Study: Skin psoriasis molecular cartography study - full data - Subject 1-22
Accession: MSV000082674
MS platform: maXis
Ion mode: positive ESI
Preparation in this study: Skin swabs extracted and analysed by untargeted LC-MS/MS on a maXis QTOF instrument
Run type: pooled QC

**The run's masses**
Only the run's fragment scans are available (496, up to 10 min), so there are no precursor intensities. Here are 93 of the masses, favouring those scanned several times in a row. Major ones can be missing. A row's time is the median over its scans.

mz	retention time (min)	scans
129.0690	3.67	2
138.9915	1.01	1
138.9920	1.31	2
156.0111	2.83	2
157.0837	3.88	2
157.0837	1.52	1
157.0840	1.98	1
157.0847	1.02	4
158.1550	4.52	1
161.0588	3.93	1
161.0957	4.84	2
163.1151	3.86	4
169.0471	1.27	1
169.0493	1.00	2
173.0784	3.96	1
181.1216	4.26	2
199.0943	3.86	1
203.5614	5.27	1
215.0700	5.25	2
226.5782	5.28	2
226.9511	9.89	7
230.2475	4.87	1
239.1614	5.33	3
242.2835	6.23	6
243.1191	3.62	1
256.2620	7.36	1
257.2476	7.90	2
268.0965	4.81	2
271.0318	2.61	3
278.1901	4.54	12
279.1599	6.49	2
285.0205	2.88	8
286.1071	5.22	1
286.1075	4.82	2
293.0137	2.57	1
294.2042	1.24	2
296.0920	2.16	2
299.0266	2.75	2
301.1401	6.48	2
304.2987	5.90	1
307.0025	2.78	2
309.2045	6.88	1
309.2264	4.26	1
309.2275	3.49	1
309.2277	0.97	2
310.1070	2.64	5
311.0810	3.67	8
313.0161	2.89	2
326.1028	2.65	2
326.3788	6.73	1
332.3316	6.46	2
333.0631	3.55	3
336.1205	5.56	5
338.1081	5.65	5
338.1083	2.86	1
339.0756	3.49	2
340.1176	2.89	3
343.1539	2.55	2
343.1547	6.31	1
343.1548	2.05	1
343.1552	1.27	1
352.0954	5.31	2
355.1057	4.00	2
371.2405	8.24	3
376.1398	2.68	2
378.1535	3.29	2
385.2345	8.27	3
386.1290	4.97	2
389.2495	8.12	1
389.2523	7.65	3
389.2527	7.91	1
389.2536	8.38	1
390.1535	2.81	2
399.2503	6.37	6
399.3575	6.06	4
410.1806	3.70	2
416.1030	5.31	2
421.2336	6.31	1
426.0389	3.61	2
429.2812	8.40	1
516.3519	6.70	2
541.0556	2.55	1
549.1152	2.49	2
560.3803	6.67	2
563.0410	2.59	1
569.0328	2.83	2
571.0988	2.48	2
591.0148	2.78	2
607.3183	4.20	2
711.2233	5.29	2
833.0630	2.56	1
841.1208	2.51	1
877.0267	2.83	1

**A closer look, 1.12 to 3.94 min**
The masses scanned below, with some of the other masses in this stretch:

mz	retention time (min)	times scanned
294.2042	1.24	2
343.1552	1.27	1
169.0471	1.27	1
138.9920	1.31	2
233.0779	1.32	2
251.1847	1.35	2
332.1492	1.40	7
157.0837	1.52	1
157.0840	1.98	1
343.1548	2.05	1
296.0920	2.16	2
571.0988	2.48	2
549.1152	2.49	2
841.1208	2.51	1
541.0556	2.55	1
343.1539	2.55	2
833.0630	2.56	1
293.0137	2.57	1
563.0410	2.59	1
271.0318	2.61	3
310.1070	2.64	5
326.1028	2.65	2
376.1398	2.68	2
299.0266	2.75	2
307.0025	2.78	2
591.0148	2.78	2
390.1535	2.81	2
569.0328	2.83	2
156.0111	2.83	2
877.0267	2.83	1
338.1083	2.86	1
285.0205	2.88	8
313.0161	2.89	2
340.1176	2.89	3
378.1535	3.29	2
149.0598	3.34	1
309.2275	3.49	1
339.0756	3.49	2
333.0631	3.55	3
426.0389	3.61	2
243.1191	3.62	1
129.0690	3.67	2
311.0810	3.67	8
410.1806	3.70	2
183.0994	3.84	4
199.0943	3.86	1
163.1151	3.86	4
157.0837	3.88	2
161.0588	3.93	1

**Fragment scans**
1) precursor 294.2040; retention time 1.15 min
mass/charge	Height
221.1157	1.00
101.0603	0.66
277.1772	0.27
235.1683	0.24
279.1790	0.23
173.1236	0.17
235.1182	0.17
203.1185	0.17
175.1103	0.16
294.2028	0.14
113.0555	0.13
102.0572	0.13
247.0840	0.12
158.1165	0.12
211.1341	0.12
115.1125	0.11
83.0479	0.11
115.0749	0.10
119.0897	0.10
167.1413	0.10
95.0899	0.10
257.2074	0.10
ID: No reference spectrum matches. Tentative formulas, best first: C17H28NO3+, score 0.43. Mass differences fit NH3 to 277.1772. Fragments with one fitting formula: 115.1125 C7H15O+, 101.0603 C5H9O2+.

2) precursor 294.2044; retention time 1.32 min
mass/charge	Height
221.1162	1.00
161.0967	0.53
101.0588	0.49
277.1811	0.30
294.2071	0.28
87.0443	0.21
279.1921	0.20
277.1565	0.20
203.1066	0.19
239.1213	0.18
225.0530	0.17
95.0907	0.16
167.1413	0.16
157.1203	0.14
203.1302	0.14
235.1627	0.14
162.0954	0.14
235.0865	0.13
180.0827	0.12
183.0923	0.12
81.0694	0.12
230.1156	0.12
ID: Best ion formula, uncertain: C17H28NO3+.

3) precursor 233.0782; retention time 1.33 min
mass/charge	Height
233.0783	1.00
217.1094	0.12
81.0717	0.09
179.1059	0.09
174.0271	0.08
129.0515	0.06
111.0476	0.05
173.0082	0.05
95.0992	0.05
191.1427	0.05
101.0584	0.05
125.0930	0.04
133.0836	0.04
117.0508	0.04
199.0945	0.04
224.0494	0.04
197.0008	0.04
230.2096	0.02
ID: Best ion formula, uncertain: C11H14NaO4+. This ion alone may not settle the call.

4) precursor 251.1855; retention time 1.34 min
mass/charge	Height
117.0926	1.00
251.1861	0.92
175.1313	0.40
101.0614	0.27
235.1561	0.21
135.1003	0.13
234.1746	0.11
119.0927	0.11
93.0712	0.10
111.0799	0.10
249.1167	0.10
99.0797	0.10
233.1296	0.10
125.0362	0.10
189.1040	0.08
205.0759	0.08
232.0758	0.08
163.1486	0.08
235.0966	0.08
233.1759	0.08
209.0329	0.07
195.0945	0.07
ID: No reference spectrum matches. No confident formula. Fragments with one fitting formula: 135.1003 C6H15O3+.

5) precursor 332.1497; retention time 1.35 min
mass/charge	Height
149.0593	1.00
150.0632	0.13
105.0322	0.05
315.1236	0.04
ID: Best ion formula, uncertain: C18H22NO5+. A better scan would help confirm this.
Assigned peaks: 105.0322 C7H5O+; 149.0593 C9H9O2+

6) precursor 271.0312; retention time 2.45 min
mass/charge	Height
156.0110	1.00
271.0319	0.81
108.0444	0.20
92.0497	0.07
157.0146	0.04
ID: Neutral formula C9H10N4O2S2 ([M+H]+); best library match sulfamethizole, SMILES n1nc(NS(=O)(=O)c2ccc(N)cc2)sc1C. Compound class: Benzenoids / Benzene and substituted derivatives.
Assigned peaks: 92.0497 C6H6N+ from *c1ccc(N)cc1; 108.0444 C6H6NO+; 156.0110 C6H6NO2S+ from *S(=O)(=O)c1ccc(N)cc1; 271.0319 C9H11N4O2S2+ (precursor)

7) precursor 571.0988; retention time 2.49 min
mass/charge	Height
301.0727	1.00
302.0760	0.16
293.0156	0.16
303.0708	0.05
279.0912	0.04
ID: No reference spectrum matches. Tentative formulas, best first: C27H24O12P+, score 0.09.

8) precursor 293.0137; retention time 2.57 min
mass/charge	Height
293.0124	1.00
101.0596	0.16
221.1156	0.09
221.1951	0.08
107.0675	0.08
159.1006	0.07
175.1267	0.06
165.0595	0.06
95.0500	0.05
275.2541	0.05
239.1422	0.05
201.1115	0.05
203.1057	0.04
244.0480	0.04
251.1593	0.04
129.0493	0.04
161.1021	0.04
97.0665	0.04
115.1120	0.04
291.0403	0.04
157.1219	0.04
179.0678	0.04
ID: Appears at about the same time as scan 6, and the two masses fit one molecule, C9H10N4O2S2, as [M+H]+ there and [M+Na]+ here. The ion is then C9H10N4NaO2S2+.

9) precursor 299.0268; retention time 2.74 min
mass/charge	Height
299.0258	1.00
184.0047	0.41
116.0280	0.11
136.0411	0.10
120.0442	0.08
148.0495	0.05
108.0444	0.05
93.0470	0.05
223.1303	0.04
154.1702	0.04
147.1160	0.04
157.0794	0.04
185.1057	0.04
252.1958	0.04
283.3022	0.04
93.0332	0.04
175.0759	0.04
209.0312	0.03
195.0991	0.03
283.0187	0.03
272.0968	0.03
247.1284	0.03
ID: Ion C10H11N4O3S2+, likely [M+H]+ of C10H10N4O3S2; structure open.
Assigned peaks: 93.0332 C6H5O+; 108.0444 C6H6NO+; 116.0280 C3H6N3S+; 120.0442 C7H6NO+; 148.0495 C7H6N3O+; 184.0047 C5H4N4O2S+•; 299.0258 C10H11N4O3S2+ (precursor)
Candidates for C10H10N4O3S2 [M+H]+, with the chance of each: 11% Cc1nnc(NS(=O)(=O)c2ccc(NC=O)cc2)s1 (in silico); 4% 4-[(5-methyl-1,3,4-thiadiazol-2-yl)sulfamoyl]benzamide, Cc1nnc(NS(=O)(=O)c2ccc(C(N)=O)cc2)s1; 85% something else

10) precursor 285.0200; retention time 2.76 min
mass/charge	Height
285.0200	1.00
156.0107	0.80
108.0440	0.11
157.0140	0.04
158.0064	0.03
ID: [M+H]+ of C10H9ClN4O2S: Sulfachloropyridazine, Nc1ccc(S(=O)(=O)Nc2ccc(Cl)nn2)cc1. Likely class: Benzene and substituted derivatives.
Assigned peaks: 108.0440 C6H6NO+; 156.0107 C6H6NO2S+ from *S(=O)(=O)c1ccc(N)cc1; 285.0200 C10H10ClN4O2S+ (precursor)
Candidates for C10H9ClN4O2S [M+H]+, with the chance of each: 91% Sulfachloropyridazine, Nc1ccc(S(=O)(=O)Nc2ccc(Cl)nn2)cc1; 4% Sulfaclozine, Nc1ccc(S(=O)(=O)Nc2cncc(Cl)n2)cc1; 5% something else

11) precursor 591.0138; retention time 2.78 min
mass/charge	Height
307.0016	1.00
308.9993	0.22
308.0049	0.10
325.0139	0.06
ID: Ion formula C20H18Cl2N8NaO4S2+; adduct and structure open. Likely class: Benzene and substituted derivatives.

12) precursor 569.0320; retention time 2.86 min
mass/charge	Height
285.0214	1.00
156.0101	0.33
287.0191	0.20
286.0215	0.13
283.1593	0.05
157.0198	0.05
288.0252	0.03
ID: Appears at about the same time as scan 10, and the two masses fit one molecule, C10H9ClN4O2S, as [M+H]+ there and [2M+H]+ here. The ion is then C20H19Cl2N8O4S2+.

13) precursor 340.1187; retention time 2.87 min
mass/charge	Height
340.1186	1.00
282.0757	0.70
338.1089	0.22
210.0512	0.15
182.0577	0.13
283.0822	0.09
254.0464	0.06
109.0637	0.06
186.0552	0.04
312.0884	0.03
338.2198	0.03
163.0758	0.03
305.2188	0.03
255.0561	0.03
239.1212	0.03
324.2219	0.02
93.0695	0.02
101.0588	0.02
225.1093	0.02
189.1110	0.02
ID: Best ion formula, uncertain: C19H18NO5+.
Assigned peaks: 109.0637 C7H9O+; 182.0577 C9H10O4+•; 186.0552 C11H8NO2+; 210.0512 C10H10O5+•; 254.0464 C14H8NO4+ (loss of C5H10O); 282.0757 C16H12NO4+ (loss of C3H6O); 283.0822 C16H13NO4+•; 312.0884 C17H14NO5+ (loss of C2H4); 340.1186 C19H18NO5+ (precursor)

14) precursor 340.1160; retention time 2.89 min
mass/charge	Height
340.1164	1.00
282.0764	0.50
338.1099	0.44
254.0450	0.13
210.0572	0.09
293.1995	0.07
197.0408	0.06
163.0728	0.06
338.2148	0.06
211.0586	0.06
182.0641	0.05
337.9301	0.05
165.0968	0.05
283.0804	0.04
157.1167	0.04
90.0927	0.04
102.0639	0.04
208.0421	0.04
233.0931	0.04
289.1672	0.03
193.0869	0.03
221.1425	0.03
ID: Best ion formula, uncertain: C19H18NO5+. A better scan would help confirm this.

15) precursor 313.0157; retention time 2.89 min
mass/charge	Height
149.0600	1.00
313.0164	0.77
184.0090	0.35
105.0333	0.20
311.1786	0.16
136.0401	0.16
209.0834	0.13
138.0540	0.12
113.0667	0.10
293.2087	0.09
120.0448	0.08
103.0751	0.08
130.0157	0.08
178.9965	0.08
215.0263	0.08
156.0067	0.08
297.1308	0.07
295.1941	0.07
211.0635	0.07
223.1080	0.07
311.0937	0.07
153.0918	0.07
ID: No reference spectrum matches. Tentative formulas, best first: C11H10ClN4O3S+, score 0.14.

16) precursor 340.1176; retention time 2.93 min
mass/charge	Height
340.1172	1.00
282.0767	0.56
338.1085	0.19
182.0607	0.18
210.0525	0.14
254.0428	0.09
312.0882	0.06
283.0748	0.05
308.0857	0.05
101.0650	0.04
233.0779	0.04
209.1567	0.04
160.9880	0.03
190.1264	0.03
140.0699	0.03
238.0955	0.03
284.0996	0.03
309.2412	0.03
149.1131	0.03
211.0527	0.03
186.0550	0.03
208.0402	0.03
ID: Best ion formula, uncertain: C19H18NO5+.
Assigned peaks: 140.0699 C7H10NO2+; 182.0607 C12H8NO+; 186.0550 C11H8NO2+; 210.0525 C10H10O5+•; 254.0428 C14H8NO4+ (loss of C5H10O); 282.0767 C16H12NO4+ (loss of C3H6O); 312.0882 C17H14NO5+ (loss of C2H4); 340.1172 C19H18NO5+ (precursor)

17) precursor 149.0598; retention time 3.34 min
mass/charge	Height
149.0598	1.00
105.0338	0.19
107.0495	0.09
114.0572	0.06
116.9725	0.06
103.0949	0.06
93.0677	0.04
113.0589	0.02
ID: [M+H]+ of C9H8O2; best candidate, uncertain: Cinnamic acid, O=C(O)C=Cc1ccccc1.
Assigned peaks: 105.0338 C7H5O+ (loss of C2H4O); 107.0495 C7H7O+ (loss of C2H2O); 149.0598 C9H9O2+ (precursor)
Candidates for C9H8O2 [M+H]+, with the chance of each: 52% Cinnamic acid, O=C(O)C=Cc1ccccc1; 6% Vinyl benzoate, C=COC(=O)c1ccccc1; 42% something else

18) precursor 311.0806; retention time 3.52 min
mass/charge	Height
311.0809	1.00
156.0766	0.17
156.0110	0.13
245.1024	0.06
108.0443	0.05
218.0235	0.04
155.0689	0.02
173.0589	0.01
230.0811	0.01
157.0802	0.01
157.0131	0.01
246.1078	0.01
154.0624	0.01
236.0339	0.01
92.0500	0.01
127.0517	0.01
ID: [M+H]+, C12H14N4O4S, COc1cc(NS(=O)(=O)c2ccc(N)cc2)nc(OC)n1, Sulfadimethoxine [level 2] Alternative with the same formula: Sulfadoxine (COc1ncnc(NS(=O)(=O)c2ccc(N)cc2)c1OC). (Benzenoids > Benzene and substituted derivatives).
Assigned peaks: 92.0500 C6H6N+; 108.0443 C6H6NO+; 156.0110 C6H6NO2S+; 156.0766 C6H10N3O2+; 218.0235 C6H8N3O4S+ (loss of C6H7N); 245.1024 C12H13N4O2+ (loss of H2O2S); 311.0809 C12H15N4O4S+ (precursor)

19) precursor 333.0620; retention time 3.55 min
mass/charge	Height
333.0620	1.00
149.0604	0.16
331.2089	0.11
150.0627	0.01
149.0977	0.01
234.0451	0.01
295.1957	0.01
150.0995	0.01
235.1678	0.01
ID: [M+Na]+ of C12H14N4O4S, probably Sulfadimethoxine, COc1cc(NS(=O)(=O)c2ccc(N)cc2)nc(OC)n1. Likely class: Benzene and substituted derivatives. This ion alone may not settle the call.
Assigned peaks: 149.0604 C9H9O2+; 333.0620 C12H14N4NaO4S+ (precursor)

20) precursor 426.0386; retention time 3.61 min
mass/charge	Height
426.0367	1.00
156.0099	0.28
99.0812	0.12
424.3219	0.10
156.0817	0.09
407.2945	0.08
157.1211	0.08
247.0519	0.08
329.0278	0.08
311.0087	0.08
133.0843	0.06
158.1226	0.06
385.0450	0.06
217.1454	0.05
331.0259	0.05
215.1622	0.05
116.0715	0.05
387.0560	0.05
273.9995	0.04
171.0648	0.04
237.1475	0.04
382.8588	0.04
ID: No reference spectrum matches. No confident formula. Fragments with one fitting formula: 156.0817 C11H10N+, 116.0715 C5H10NO2+, 99.0812 C6H11O+.

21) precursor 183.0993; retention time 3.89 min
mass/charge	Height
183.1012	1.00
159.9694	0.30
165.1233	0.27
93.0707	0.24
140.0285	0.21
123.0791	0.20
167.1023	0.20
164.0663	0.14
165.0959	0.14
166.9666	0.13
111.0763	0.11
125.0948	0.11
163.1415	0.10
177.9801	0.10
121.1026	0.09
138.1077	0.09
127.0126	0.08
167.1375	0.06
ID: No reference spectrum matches. No confident formula. Mass differences fit C2H4O2 to 123.0791.

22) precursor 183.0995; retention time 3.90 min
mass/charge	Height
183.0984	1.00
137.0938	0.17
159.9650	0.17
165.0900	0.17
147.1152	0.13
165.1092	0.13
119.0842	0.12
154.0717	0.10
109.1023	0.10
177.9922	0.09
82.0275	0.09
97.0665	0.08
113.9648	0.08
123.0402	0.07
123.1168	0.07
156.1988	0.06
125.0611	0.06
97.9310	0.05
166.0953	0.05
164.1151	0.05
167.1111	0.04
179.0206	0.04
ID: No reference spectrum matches. No confident formula. Mass differences fit H2O to 165.0900, CH2O2 to 137.0938, CH2O2 + H2O to 119.0842.

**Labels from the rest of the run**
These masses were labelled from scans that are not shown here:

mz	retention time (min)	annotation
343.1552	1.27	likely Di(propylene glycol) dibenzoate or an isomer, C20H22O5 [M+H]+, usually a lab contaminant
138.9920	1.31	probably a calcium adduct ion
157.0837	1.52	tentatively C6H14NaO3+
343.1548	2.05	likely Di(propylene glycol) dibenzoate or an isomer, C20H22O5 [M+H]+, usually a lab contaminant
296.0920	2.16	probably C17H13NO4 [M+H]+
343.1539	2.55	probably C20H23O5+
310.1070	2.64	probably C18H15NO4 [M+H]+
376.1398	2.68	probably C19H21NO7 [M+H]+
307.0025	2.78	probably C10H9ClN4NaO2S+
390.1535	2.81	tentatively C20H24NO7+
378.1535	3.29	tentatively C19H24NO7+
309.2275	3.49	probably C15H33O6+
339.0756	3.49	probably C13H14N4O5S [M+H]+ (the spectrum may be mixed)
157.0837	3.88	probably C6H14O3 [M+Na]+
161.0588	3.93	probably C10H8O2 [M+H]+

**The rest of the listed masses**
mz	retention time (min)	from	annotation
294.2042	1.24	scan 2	tentatively C17H28NO3+
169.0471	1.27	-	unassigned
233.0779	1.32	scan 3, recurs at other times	tentatively C11H14NaO4+ (perhaps background, or a peak's tail)
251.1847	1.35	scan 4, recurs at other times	unassigned (perhaps background, or a peak's tail)
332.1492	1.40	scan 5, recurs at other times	tentatively C18H22NO5+ (perhaps background, or a peak's tail)
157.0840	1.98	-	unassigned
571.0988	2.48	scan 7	unassigned
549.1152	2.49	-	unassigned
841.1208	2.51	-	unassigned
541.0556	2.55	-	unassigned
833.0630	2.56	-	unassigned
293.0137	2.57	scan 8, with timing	probably [M+Na]+ of the molecule that gives 271.0318 (putatively sulfamethizole), often an added standard
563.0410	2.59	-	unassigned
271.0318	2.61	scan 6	putatively sulfamethizole, C9H10N4O2S2 [M+H]+, often an added standard
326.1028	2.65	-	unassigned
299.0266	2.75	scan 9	probably C10H10N4O3S2 [M+H]+
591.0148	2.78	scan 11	C20H18Cl2N8NaO4S2+
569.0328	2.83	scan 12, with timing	probably [2M+H]+ of the molecule that gives 285.0205 (Sulfachloropyridazine), often an added standard
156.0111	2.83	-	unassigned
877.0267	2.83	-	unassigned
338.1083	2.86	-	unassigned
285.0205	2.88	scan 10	Sulfachloropyridazine, C10H9ClN4O2S [M+H]+, often an added standard
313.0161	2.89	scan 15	unassigned
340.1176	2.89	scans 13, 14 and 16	tentatively C19H18NO5+
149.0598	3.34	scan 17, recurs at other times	tentatively Cinnamic acid, C9H8O2 [M+H]+ (perhaps background, or a peak's tail)
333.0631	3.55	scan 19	likely Sulfadimethoxine, C12H14N4O4S [M+Na]+, often an added standard
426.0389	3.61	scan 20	unassigned
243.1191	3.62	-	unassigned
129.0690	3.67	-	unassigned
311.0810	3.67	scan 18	putatively Sulfadimethoxine or an isomer, C12H14N4O4S [M+H]+, often an added standard
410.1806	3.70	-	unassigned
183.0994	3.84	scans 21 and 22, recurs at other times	unassigned (perhaps background, or a peak's tail)
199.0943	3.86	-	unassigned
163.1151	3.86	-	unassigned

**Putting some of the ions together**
- At 2.61 min, 2 masses probably come from one molecule, putatively sulfamethizole (C9H10N4O2S2), often an added standard: 271.0318 [M+H]+ and 293.0137 [M+Na]+.
- At 2.88 min, 2 masses probably come from one molecule, Sulfachloropyridazine (C10H9ClN4O2S), often an added standard: 285.0205 [M+H]+ and 569.0328 [2M+H]+.